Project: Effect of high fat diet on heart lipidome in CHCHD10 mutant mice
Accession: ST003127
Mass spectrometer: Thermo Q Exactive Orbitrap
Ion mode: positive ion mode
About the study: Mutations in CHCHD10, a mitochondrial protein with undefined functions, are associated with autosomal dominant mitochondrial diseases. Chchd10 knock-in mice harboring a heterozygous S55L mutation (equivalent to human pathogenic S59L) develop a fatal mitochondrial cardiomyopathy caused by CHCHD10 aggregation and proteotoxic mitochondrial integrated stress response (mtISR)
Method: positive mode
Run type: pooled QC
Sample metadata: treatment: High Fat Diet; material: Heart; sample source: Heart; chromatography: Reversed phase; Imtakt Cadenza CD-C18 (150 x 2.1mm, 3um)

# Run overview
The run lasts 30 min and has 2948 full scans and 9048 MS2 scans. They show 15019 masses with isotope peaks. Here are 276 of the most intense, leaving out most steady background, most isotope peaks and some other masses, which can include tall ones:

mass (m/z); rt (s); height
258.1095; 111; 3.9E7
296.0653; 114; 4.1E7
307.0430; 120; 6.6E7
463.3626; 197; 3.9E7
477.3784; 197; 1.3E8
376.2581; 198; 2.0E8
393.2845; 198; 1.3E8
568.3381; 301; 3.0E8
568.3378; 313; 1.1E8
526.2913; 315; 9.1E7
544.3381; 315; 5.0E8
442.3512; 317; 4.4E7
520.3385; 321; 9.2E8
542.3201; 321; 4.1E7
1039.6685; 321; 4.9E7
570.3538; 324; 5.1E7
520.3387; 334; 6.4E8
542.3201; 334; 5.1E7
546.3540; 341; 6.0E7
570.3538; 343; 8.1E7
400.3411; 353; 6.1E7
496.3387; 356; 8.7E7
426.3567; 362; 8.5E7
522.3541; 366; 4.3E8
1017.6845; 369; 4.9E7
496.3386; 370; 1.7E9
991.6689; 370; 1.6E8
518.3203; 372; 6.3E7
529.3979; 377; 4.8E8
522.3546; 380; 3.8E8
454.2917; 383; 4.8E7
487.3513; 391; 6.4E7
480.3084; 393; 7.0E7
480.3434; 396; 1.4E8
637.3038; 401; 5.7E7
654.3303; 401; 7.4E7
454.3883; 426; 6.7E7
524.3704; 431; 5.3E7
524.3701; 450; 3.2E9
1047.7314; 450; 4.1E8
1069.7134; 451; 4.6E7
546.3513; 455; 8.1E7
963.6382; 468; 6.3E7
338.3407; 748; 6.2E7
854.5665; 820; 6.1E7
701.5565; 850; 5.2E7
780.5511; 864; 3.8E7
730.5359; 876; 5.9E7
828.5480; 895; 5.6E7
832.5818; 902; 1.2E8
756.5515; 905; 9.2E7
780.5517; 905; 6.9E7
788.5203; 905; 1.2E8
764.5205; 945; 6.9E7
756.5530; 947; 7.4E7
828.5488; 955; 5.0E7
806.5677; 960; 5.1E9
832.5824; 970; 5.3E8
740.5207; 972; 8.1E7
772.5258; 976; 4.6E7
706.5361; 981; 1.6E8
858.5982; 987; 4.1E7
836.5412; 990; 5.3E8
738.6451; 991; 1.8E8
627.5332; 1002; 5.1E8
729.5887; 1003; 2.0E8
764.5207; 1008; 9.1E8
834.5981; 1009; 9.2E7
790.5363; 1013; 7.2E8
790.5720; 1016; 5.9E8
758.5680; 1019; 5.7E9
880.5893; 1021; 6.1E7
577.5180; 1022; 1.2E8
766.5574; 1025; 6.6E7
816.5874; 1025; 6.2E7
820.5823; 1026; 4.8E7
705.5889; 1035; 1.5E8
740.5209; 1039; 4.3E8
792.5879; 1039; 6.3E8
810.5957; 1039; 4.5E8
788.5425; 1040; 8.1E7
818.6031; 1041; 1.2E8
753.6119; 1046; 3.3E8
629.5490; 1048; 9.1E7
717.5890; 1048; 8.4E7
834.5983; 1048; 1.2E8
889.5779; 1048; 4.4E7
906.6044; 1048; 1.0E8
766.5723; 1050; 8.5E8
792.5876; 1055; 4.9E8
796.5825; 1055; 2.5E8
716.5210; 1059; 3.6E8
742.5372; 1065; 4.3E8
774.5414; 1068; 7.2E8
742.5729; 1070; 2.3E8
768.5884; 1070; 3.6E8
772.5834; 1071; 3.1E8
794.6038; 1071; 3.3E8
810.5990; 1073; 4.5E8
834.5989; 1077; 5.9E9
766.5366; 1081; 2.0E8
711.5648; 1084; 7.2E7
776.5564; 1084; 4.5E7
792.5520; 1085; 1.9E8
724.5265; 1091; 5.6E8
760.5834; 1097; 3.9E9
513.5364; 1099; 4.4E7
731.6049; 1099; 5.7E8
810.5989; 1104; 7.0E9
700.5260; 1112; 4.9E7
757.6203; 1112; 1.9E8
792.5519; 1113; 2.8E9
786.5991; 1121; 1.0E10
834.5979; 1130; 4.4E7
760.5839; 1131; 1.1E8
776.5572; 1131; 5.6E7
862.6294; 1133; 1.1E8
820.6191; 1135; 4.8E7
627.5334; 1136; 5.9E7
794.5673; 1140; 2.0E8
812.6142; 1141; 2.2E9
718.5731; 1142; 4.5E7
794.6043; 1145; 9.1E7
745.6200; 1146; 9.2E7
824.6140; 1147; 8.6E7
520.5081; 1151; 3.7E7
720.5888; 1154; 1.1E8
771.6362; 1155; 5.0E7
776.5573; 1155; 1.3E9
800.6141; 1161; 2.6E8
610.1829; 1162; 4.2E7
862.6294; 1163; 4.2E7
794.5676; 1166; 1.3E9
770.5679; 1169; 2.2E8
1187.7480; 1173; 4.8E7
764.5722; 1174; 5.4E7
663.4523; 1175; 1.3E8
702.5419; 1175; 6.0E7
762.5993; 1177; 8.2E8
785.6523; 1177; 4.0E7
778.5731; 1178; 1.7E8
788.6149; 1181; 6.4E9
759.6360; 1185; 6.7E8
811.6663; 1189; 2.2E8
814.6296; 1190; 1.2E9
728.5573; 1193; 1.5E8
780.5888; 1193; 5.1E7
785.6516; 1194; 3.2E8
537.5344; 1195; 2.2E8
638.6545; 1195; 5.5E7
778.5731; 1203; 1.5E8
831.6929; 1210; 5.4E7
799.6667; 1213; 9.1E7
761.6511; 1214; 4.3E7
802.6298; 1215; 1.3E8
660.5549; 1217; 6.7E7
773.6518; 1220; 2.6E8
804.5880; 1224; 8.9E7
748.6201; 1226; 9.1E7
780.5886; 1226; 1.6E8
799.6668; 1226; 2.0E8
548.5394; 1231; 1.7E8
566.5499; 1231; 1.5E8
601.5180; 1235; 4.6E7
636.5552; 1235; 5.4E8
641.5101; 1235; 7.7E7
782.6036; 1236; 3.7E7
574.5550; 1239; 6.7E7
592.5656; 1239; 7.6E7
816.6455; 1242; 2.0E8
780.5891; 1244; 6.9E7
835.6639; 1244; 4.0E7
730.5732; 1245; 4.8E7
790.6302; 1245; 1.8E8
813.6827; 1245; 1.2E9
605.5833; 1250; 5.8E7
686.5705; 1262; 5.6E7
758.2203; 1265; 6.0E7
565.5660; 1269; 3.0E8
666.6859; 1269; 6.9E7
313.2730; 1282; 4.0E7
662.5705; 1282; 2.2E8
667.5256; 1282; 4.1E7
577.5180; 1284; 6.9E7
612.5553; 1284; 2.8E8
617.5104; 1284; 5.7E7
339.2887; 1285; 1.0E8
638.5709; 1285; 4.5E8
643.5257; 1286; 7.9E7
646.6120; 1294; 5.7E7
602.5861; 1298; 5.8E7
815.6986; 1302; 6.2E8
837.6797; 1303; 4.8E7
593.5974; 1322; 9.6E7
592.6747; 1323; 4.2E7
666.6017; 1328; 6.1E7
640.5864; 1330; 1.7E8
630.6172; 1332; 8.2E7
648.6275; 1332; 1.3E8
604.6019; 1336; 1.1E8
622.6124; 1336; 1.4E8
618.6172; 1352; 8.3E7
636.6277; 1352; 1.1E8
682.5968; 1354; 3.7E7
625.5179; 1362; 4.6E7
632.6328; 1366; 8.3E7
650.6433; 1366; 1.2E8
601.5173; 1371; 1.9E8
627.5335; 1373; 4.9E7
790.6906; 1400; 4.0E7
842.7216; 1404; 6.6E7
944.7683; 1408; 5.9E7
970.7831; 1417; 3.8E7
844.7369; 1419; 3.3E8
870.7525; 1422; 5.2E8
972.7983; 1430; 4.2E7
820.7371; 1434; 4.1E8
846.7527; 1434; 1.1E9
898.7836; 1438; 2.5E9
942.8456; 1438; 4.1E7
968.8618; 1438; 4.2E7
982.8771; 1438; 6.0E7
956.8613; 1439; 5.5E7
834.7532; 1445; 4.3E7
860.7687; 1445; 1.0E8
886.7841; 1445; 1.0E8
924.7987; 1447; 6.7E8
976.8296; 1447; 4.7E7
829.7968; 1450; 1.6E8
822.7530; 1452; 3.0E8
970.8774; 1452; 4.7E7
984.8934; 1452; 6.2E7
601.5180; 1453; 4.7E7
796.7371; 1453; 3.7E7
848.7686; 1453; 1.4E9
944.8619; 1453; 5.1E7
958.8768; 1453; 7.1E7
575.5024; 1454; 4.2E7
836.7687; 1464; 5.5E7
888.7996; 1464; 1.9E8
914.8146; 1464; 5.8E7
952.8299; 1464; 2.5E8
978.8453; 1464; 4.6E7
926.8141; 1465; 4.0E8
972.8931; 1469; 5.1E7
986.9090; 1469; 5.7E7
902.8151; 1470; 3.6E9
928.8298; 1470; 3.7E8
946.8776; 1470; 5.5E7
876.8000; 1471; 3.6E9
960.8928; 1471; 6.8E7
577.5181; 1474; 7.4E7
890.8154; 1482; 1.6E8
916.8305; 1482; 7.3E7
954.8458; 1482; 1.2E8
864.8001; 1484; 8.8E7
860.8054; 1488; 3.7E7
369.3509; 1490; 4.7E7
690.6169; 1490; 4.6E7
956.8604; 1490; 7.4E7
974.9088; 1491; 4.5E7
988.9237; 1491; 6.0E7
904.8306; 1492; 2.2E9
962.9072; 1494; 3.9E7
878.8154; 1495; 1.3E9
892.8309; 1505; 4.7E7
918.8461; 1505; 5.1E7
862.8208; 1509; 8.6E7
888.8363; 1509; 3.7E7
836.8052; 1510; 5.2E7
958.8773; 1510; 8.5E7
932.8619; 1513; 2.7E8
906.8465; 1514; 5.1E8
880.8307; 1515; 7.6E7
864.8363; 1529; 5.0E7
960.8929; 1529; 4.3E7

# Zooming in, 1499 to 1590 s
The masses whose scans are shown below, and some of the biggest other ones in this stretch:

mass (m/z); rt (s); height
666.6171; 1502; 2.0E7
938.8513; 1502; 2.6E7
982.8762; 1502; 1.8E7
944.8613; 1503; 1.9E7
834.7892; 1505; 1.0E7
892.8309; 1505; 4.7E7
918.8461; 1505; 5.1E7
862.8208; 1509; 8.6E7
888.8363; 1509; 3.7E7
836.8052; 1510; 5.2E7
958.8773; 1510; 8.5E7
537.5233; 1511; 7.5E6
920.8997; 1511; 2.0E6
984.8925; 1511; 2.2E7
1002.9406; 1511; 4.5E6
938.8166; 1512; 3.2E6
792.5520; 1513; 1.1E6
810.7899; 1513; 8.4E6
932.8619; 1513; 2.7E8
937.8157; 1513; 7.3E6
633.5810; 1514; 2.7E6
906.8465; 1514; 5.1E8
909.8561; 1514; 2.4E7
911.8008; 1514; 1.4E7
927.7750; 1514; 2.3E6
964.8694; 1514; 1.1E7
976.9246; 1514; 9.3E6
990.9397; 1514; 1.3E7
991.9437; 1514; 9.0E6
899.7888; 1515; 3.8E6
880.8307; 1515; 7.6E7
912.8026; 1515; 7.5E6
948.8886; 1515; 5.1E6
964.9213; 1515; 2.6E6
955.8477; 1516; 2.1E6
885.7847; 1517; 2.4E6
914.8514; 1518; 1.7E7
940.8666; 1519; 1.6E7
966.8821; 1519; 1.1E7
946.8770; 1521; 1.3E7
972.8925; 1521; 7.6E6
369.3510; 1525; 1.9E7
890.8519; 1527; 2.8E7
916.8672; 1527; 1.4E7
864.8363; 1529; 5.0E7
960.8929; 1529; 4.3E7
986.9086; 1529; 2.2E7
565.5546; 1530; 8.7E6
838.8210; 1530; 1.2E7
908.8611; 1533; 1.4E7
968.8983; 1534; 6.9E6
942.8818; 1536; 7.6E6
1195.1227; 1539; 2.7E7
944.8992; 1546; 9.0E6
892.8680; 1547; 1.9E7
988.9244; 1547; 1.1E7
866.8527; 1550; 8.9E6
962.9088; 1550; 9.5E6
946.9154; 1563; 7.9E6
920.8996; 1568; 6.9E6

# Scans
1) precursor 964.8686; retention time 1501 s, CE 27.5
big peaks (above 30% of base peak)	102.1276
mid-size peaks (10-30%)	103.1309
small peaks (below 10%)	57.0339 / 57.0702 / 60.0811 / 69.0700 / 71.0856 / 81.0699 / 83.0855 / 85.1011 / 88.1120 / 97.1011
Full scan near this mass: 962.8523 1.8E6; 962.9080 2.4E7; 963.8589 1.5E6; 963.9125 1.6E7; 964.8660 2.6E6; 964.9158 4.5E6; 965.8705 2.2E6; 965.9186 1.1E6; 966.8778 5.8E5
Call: By mass alone: 102.1276 C6H16N+, 85.1011 C6H13+, 71.0856 C5H11+, 57.0702 C4H9+. Formula: undetermined. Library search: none. The spectrum may be mixed.

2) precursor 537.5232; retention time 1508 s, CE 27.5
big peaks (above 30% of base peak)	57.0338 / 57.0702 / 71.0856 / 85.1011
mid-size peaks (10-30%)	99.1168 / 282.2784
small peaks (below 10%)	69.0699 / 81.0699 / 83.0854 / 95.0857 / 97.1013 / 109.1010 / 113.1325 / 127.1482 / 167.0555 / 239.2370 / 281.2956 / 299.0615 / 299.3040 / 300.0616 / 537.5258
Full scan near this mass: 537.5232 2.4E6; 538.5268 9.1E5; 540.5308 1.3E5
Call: Best ion formula, uncertain: C35H69O3+.
Assigned peaks:
  57.0338 C3H5O+
  57.0702 C4H9+
  71.0856 C5H11+
  85.1011 C6H13+
  95.0857 C7H11+
  99.1168 C7H15+
  113.1325 C8H17+
  537.5258 C35H69O3+ precursor

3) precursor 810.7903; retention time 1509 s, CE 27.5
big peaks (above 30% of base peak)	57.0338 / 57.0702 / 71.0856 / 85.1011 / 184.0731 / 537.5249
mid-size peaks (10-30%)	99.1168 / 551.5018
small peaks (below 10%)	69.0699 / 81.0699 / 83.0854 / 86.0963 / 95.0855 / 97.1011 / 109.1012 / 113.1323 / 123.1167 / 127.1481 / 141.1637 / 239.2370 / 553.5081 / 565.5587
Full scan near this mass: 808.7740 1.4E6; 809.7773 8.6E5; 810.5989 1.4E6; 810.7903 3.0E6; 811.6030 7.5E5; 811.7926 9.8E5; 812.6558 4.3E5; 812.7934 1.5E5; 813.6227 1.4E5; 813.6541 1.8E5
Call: By mass alone: 113.1323 C8H17+, 99.1168 C7H15+, 95.0855 C7H11+, 85.1011 C6H13+, 83.0854 C6H11+, 81.0699 C6H9+, 71.0856 C5H11+, 57.0702 C4H9+, 57.0338 C3H5O+. Formula: undetermined. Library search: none.

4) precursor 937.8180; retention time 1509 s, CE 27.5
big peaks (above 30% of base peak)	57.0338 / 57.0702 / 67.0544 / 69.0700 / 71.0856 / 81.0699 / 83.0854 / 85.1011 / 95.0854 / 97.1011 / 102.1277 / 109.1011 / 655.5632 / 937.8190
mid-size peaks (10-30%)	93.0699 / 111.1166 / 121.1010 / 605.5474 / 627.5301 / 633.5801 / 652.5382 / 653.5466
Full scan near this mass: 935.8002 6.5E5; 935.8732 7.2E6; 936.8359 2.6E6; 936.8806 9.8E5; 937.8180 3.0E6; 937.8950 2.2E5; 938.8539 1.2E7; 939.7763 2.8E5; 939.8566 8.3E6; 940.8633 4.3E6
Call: Best ion formula, uncertain: C61H109O6+.
Assigned peaks:
  57.0338 C3H5O+
  57.0702 C4H9+
  67.0544 C5H7+
  69.0700 C5H9+
  71.0856 C5H11+
  81.0699 C6H9+
  83.0854 C6H11+
  85.1011 C6H13+
  93.0699 C7H9+
  95.0854 C7H11+
  97.1011 C7H13+
  109.1011 C8H13+
  111.1166 C8H15+
  121.1010 C9H13+
  605.5474 C39H73O4+
  633.5801 C41H77O4+
  655.5632 C43H75O4+
  937.8190 C61H109O6+ precursor

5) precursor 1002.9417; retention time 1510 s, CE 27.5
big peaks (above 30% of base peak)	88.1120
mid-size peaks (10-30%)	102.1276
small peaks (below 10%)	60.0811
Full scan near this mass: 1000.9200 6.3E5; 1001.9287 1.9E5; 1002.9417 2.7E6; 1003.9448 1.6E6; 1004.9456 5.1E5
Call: Best ion formula, uncertain: C64H124NO6+.

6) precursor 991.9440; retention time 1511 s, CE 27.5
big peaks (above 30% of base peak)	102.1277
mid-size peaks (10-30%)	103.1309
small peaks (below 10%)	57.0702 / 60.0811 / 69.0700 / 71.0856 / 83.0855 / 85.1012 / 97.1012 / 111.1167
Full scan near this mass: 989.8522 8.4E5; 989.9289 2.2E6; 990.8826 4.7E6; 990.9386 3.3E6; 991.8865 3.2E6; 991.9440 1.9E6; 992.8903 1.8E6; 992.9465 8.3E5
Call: Best ion formula, uncertain: C63H124NO6+. What was isolated is the M+1 isotope of that ion. The spectrum may be mixed.

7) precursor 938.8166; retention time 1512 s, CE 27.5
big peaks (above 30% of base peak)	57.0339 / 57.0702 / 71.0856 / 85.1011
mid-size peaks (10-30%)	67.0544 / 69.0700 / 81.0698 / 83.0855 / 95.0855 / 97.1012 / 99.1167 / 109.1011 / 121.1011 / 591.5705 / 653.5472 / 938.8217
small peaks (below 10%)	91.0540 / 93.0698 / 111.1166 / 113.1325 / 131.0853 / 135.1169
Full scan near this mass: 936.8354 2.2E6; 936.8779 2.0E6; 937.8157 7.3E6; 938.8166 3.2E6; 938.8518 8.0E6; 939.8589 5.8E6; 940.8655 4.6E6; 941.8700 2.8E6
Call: By mass alone: 135.1169 C10H15+, 131.0853 C10H11+, 121.1011 C9H13+, 113.1325 C8H17+, 111.1166 C8H15+, 109.1011 C8H13+, 99.1167 C7H15+, 97.1012 C7H13+, 95.0855 C7H11+, 93.0698 C7H9+, 91.0540 C7H7+, 85.1011 C6H13+, 83.0855 C6H11+, 81.0698 C6H9+, 71.0856 C5H11+, 69.0700 C5H9+, 67.0544 C5H7+, 57.0702 C4H9+, 57.0339 C3H5O+. Formula: undetermined. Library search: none. The spectrum may be mixed.

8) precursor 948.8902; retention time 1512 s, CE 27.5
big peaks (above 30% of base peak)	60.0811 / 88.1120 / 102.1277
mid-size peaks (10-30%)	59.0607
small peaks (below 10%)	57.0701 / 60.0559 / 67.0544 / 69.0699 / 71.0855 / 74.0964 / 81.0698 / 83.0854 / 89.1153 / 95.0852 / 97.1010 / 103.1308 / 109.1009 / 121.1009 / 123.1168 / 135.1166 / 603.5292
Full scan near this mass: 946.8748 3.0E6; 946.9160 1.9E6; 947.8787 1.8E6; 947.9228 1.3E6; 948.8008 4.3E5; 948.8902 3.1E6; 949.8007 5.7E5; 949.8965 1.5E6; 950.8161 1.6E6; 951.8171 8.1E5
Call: Best ion formula, uncertain: C60H118NO6+. A better scan would help confirm this.
Assigned peaks:
  81.0698 C6H9+
  95.0852 C7H11+

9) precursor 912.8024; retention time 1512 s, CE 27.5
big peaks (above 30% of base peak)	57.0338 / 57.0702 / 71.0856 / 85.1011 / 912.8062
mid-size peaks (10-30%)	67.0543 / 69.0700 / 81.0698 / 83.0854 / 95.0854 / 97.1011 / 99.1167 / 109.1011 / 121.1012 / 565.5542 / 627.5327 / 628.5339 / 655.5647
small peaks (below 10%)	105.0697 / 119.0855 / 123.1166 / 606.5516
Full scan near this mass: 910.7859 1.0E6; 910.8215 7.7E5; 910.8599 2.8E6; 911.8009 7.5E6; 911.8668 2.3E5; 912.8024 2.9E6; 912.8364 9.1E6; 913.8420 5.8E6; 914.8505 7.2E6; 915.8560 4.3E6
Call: By mass alone: 123.1166 C9H15+, 121.1012 C9H13+, 119.0855 C9H11+, 109.1011 C8H13+, 105.0697 C8H9+, 99.1167 C7H15+, 97.1011 C7H13+, 95.0854 C7H11+, 85.1011 C6H13+, 83.0854 C6H11+, 81.0698 C6H9+, 71.0856 C5H11+, 69.0700 C5H9+, 67.0543 C5H7+, 57.0702 C4H9+, 57.0338 C3H5O+. Formula: undetermined. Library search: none. The spectrum may be mixed.

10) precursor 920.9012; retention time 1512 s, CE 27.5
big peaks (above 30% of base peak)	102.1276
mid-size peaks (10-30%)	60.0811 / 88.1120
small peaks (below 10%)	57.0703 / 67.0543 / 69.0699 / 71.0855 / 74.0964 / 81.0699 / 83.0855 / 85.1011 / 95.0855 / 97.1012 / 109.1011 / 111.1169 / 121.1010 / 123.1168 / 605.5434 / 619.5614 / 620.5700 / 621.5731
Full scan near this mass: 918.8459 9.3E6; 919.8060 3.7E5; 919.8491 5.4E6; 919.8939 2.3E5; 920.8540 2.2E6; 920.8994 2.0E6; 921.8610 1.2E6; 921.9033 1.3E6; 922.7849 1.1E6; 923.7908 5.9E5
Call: By mass alone: 102.1276 C6H16N+, 97.1012 C7H13+, 95.0855 C7H11+, 88.1120 C5H14N+, 83.0855 C6H11+, 81.0699 C6H9+, 71.0855 C5H11+, 60.0811 C3H10N+, 57.0703 C4H9+. Formula: undetermined. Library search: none. The spectrum may be mixed.

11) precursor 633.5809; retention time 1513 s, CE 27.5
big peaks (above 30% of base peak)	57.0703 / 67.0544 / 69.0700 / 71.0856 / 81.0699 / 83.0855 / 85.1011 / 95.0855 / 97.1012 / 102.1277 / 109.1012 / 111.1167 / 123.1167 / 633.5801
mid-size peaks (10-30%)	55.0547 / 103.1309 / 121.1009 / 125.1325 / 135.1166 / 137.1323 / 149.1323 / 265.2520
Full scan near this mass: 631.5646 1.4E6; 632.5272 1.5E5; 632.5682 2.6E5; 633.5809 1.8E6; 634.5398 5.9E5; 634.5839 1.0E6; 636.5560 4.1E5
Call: Elutes with scan 4, which has this ion among its fragments, so it may be a piece formed before the scan. Without that clue: The ion is C41H77O4+. Likely class: Glycerolipids.
Assigned peaks:
  55.0547 C4H7+
  57.0703 C4H9+
  67.0544 C5H7+
  69.0700 C5H9+
  71.0856 C5H11+
  81.0699 C6H9+
  83.0855 C6H11+
  85.1011 C6H13+
  95.0855 C7H11+
  97.1012 C7H13+
  109.1012 C8H13+
  111.1167 C8H15+
  121.1009 C9H13+
  123.1167 C9H15+
  125.1325 C9H17+
  135.1166 C10H15+
  137.1323 C10H17+
  149.1323 C11H17+
  265.2520 C18H33O+
  633.5801 C41H77O4+ precursor

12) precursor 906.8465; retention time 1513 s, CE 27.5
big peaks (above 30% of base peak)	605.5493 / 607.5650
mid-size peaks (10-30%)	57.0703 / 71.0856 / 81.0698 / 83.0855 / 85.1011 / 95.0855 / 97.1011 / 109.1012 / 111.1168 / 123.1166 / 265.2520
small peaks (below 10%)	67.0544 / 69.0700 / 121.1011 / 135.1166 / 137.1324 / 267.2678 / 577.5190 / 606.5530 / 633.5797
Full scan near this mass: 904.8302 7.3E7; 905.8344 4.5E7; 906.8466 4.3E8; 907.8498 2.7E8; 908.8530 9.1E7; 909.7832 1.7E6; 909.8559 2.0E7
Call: Level 3: TG 54:1 | C57H108O6 | [M+NH4]+. Only the total of carbons and double bonds is known.
Assigned peaks:
  57.0703 C4H9+
  67.0544 C5H7+
  69.0700 C5H9+
  71.0856 C5H11+
  81.0698 C6H9+
  83.0855 C6H11+
  85.1011 C6H13+
  95.0855 C7H11+
  97.1011 C7H13+
  109.1012 C8H13+
  111.1168 C8H15+
  121.1011 C9H13+
  123.1166 C9H15+
  135.1166 C10H15+
  137.1324 C10H17+
  265.2520 C18H33O+
  267.2678 C18H35O+
  577.5190 C37H69O4+
  605.5493 C39H73O4+
  607.5650 C39H75O4+
  633.5797 C41H77O4+

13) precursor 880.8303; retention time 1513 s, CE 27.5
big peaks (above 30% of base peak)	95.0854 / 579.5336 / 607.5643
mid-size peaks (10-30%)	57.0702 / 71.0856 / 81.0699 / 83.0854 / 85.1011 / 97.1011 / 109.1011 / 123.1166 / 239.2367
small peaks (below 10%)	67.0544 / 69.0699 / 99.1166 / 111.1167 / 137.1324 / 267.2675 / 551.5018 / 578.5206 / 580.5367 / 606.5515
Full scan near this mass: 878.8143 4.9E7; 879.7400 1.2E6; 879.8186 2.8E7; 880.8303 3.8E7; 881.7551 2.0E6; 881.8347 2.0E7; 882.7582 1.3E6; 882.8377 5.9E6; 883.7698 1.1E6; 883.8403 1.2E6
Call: [M+NH4]+ of TG 52:0, C55H106O6 (rule-based lipid annotation).
Assigned peaks:
  57.0702 C4H9+
  67.0544 C5H7+
  69.0699 C5H9+
  71.0856 C5H11+
  81.0699 C6H9+
  83.0854 C6H11+
  85.1011 C6H13+
  95.0854 C7H11+
  97.1011 C7H13+
  99.1166 C7H15+
  109.1011 C8H13+
  111.1167 C8H15+
  123.1166 C9H15+
  137.1324 C10H17+
  239.2367 C16H31O+
  267.2675 C18H35O+
  551.5018 C35H67O4+
  579.5336 C37H71O4+
  607.5643 C39H75O4+

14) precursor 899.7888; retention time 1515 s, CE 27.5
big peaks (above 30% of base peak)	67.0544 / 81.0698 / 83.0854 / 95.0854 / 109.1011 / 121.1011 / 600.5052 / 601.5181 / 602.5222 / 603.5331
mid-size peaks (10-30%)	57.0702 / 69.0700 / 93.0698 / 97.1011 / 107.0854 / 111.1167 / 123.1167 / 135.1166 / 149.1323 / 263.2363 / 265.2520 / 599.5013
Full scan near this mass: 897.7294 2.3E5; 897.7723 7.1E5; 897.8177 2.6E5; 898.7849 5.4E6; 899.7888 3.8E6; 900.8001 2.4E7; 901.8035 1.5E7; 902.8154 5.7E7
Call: Best ion formula, uncertain: C57H104NO6+.

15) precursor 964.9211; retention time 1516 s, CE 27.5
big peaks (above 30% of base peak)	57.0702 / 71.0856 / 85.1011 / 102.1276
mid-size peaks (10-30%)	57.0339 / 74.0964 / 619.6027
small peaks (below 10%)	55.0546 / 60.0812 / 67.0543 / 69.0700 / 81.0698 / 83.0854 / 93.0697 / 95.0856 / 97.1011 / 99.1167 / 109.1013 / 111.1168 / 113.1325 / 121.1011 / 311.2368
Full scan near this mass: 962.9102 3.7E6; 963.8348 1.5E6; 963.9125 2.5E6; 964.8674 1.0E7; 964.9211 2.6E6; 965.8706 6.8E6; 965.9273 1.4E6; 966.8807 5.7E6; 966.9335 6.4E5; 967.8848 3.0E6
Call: By mass alone: 102.1276 C6H16N+, 99.1167 C7H15+, 97.1011 C7H13+, 95.0856 C7H11+, 85.1011 C6H13+, 83.0854 C6H11+, 81.0698 C6H9+, 74.0964 C4H12N+, 71.0856 C5H11+, 69.0700 C5H9+, 57.0702 C4H9+, 57.0339 C3H5O+. Formula: undetermined. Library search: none. The spectrum may be mixed.

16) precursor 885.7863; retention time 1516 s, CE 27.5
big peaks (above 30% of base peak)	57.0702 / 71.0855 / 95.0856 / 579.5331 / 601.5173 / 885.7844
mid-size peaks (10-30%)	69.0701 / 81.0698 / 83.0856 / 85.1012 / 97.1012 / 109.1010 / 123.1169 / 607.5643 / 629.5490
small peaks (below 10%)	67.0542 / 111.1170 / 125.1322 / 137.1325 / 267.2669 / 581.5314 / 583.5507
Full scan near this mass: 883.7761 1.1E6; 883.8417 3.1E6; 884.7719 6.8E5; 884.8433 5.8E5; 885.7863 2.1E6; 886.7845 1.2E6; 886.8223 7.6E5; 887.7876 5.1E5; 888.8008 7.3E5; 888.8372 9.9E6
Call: Elutes with scan 13, and together they fit one molecule, C55H106O6, as [M+NH4]+ there and [M+Na]+ here. So this ion is probably C55H106NaO6+.
Assigned peaks:
  57.0702 C4H9+
  67.0542 C5H7+
  69.0701 C5H9+
  71.0855 C5H11+
  81.0698 C6H9+
  83.0856 C6H11+
  85.1012 C6H13+
  95.0856 C7H11+
  97.1012 C7H13+
  109.1010 C8H13+
  111.1170 C8H15+
  123.1169 C9H15+
  125.1322 C9H17+
  137.1325 C10H17+
  267.2669 C18H35O+
  601.5173 C37H70NaO4+
  629.5490 C39H74NaO4+
  885.7844 C55H106NaO6+ precursor

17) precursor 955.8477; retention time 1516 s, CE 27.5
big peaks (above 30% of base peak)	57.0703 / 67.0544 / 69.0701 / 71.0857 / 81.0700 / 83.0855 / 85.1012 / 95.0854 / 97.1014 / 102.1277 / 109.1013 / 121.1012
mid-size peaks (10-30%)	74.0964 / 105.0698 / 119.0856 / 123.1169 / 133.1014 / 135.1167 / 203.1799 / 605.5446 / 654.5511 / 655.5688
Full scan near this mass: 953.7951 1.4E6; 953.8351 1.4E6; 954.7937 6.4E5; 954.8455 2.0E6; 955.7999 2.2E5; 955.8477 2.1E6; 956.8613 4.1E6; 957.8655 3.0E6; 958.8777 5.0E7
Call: The ion is C61H112NO6+. Likely class: Glycerolipids. What was isolated is the M+1 isotope of that ion.

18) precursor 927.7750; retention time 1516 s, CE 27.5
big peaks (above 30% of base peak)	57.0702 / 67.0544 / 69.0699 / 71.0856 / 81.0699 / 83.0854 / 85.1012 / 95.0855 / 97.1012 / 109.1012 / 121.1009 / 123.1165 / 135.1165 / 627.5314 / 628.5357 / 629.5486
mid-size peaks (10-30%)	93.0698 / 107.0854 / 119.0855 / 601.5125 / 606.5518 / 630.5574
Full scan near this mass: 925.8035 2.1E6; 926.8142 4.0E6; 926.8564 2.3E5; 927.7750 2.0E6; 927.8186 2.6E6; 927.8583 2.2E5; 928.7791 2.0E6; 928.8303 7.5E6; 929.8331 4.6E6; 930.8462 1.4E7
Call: Appears at about the same time as scan 12, and the two masses fit one molecule, C57H108O6, as [M+NH4]+ there and [M+K]+ here. That would make the ion C57H108KO6+.
Assigned peaks:
  57.0702 C4H9+
  67.0544 C5H7+
  69.0699 C5H9+
  71.0856 C5H11+
  81.0699 C6H9+
  83.0854 C6H11+
  85.1012 C6H13+
  93.0698 C7H9+
  95.0855 C7H11+
  97.1012 C7H13+
  107.0854 C8H11+
  109.1012 C8H13+
  119.0855 C9H11+
  121.1009 C9H13+
  123.1165 C9H15+
  135.1165 C10H15+
  629.5486 C41H73O4+
  630.5574 C41H74O4+•

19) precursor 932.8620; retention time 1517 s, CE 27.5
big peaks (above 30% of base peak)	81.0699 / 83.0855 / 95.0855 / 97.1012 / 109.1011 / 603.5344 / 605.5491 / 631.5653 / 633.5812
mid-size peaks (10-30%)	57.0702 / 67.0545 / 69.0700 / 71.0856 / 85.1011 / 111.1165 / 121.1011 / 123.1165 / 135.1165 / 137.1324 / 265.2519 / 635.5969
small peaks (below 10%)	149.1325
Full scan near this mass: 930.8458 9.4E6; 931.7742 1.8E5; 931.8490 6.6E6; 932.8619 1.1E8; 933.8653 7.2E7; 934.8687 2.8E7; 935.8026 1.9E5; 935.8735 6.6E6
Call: Lipid: TG 56:2 (C59H110O6, [M+NH4]+).
Assigned peaks:
  57.0702 C4H9+
  67.0545 C5H7+
  69.0700 C5H9+
  71.0856 C5H11+
  81.0699 C6H9+
  83.0855 C6H11+
  85.1011 C6H13+
  95.0855 C7H11+
  97.1012 C7H13+
  109.1011 C8H13+
  111.1165 C8H15+
  121.1011 C9H13+
  123.1165 C9H15+
  135.1165 C10H15+
  137.1324 C10H17+
  149.1325 C11H17+
  265.2519 C18H33O+
  603.5344 C39H71O4+
  605.5491 C39H73O4+
  631.5653 C41H75O4+
  633.5812 C41H77O4+
  635.5969 C41H79O4+

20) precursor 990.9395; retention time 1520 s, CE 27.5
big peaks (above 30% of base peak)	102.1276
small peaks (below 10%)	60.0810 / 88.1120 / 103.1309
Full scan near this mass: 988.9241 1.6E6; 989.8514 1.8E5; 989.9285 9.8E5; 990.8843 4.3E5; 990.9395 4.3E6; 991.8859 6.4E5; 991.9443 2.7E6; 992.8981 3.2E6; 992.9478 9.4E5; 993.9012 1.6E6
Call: Best ion formula, uncertain: C63H124NO6+. A better scan would help confirm this.

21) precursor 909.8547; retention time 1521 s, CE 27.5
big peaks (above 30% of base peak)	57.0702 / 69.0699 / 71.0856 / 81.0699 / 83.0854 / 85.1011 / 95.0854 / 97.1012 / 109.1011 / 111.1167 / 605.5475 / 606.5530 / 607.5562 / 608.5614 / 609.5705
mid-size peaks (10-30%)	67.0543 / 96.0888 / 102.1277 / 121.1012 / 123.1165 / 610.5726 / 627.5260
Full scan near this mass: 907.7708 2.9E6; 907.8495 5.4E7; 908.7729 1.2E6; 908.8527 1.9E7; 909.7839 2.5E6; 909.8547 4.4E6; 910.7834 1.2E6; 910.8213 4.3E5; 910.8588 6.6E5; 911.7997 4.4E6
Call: The ion is C56H113N2O6+. This ion alone may not settle the call.
Assigned peaks:
  57.0702 C4H9+
  67.0543 C5H7+
  69.0699 C5H9+
  71.0856 C5H11+
  81.0699 C6H9+
  83.0854 C6H11+
  85.1011 C6H13+
  95.0854 C7H11+
  97.1012 C7H13+
  102.1277 C6H16N+
  109.1011 C8H13+
  111.1167 C8H15+
  121.1012 C9H13+
  123.1165 C9H15+
  605.5475 C34H73N2O6+
  608.5614 C38H74NO4+

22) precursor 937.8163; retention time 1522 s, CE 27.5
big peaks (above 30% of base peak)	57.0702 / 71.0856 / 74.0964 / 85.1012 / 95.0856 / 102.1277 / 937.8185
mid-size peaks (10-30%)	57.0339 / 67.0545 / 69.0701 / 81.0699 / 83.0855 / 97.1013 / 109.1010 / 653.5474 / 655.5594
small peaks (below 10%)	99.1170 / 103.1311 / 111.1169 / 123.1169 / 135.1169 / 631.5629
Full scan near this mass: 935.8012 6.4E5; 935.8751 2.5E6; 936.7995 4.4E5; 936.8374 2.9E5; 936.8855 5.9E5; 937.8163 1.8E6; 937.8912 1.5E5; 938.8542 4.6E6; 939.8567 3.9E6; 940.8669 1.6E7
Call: Elutes with scan 19, and the two masses fit one molecule, C59H110O6, as [M+NH4]+ there and [M+Na]+ here. The ion is then C59H110NaO6+.
Assigned peaks:
  57.0339 C3H5O+
  57.0702 C4H9+
  67.0545 C5H7+
  69.0701 C5H9+
  71.0856 C5H11+
  81.0699 C6H9+
  83.0855 C6H11+
  85.1012 C6H13+
  95.0856 C7H11+
  97.1013 C7H13+
  99.1170 C7H15+
  109.1010 C8H13+
  111.1169 C8H15+
  123.1169 C9H15+
  135.1169 C10H15+
  653.5474 C41H74NaO4+
  937.8185 C59H110NaO6+ precursor

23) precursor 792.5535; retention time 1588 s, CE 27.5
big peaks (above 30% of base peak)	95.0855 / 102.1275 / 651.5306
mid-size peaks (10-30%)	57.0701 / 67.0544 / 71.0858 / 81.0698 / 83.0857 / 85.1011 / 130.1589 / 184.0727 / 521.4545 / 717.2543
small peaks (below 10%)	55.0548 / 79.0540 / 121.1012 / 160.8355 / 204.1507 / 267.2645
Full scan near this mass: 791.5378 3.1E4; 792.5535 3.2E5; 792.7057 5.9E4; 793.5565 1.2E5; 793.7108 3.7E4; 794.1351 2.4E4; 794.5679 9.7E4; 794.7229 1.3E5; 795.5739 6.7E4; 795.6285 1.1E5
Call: The ion is C45H79NO8P+. Likely class: Glycerophospholipids.
Assigned peaks:
  55.0548 C4H7+
  57.0701 C4H9+
  67.0544 C5H7+
  71.0858 C5H11+
  79.0540 C6H7+
  81.0698 C6H9+
  83.0857 C6H11+
  85.1011 C6H13+
  95.0855 C7H11+
  102.1275 C6H16N+
  121.1012 C9H13+
  130.1589 C8H20N+
  521.4545 C33H61O4+

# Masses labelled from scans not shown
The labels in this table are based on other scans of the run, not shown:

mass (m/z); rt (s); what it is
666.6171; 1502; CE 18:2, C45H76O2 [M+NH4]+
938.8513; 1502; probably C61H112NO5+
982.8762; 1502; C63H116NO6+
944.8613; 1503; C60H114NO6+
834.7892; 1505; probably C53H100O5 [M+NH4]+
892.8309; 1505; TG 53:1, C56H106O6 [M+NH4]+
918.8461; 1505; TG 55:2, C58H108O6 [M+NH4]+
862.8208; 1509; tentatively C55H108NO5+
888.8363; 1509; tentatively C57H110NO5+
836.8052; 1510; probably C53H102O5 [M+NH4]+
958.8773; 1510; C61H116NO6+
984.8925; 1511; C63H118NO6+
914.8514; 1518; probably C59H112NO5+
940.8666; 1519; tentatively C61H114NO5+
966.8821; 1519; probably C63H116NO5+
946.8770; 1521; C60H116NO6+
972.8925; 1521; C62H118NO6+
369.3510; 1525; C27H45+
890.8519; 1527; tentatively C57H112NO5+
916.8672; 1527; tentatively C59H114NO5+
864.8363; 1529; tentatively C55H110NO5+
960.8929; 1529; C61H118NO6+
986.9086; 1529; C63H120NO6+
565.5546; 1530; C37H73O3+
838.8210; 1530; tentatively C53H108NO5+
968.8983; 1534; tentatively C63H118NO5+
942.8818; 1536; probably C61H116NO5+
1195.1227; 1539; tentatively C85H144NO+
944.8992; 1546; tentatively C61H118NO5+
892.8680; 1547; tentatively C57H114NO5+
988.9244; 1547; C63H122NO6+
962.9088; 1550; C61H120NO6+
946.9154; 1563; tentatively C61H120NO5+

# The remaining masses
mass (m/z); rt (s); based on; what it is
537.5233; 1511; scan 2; tentatively C35H69O3+
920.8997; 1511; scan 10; not assigned
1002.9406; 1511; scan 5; tentatively C64H124NO6+
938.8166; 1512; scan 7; not assigned
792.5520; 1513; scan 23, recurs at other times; C45H79NO8P+ (perhaps background, or a peak's tail)
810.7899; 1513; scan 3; not assigned
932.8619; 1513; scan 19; TG 56:2, C59H110O6 [M+NH4]+
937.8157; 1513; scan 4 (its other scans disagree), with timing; tentatively C61H109O6+, though it may just be [M+Na]+ of the molecule that gives 932.8619 (TG 56:2)
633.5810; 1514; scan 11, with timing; C41H77O4+, probably an in-source fragment of the molecule that gives 932.8619 (TG 56:2)
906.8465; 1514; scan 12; TG 54:1, C57H108O6 [M+NH4]+
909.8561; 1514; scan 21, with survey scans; probably an isotope peak of 906.8465, and not the ion that its scan alone suggests
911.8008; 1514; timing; probably [M+Na]+ of the molecule that gives 906.8465 (TG 54:1)
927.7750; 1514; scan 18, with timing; probably [M+K]+ of the molecule that gives 906.8465 (TG 54:1)
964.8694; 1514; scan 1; not assigned
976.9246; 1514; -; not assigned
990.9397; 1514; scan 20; tentatively C63H124NO6+
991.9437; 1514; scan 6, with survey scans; probably an isotope peak of 990.9397
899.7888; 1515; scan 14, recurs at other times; perhaps an isotope peak of C57H104NO6+ (perhaps background, or a peak's tail)
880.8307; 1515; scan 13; TG 52:0, C55H106O6 [M+NH4]+
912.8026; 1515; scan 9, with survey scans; probably an isotope peak of 911.8008
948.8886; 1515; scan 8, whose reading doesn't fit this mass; not assigned
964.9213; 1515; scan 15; not assigned
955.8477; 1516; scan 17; perhaps an isotope peak of C61H112NO6+
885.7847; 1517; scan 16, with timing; probably [M+Na]+ of the molecule that gives 880.8307 (TG 52:0)
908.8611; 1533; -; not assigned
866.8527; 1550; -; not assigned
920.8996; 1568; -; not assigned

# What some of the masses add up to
- At 1513 s, 2 masses probably come from one molecule, TG 56:2 (C59H110O6): 932.8619 [M+NH4]+ and 633.5810 fragment.
- At 1514 s, 3 masses probably come from one molecule, TG 54:1 (C57H108O6): 906.8465 [M+NH4]+, 911.8008 [M+Na]+ and 927.7750 [M+K]+.
- At 1515 s, 2 masses probably come from one molecule, TG 52:0 (C55H106O6): 880.8307 [M+NH4]+ and 885.7847 [M+Na]+.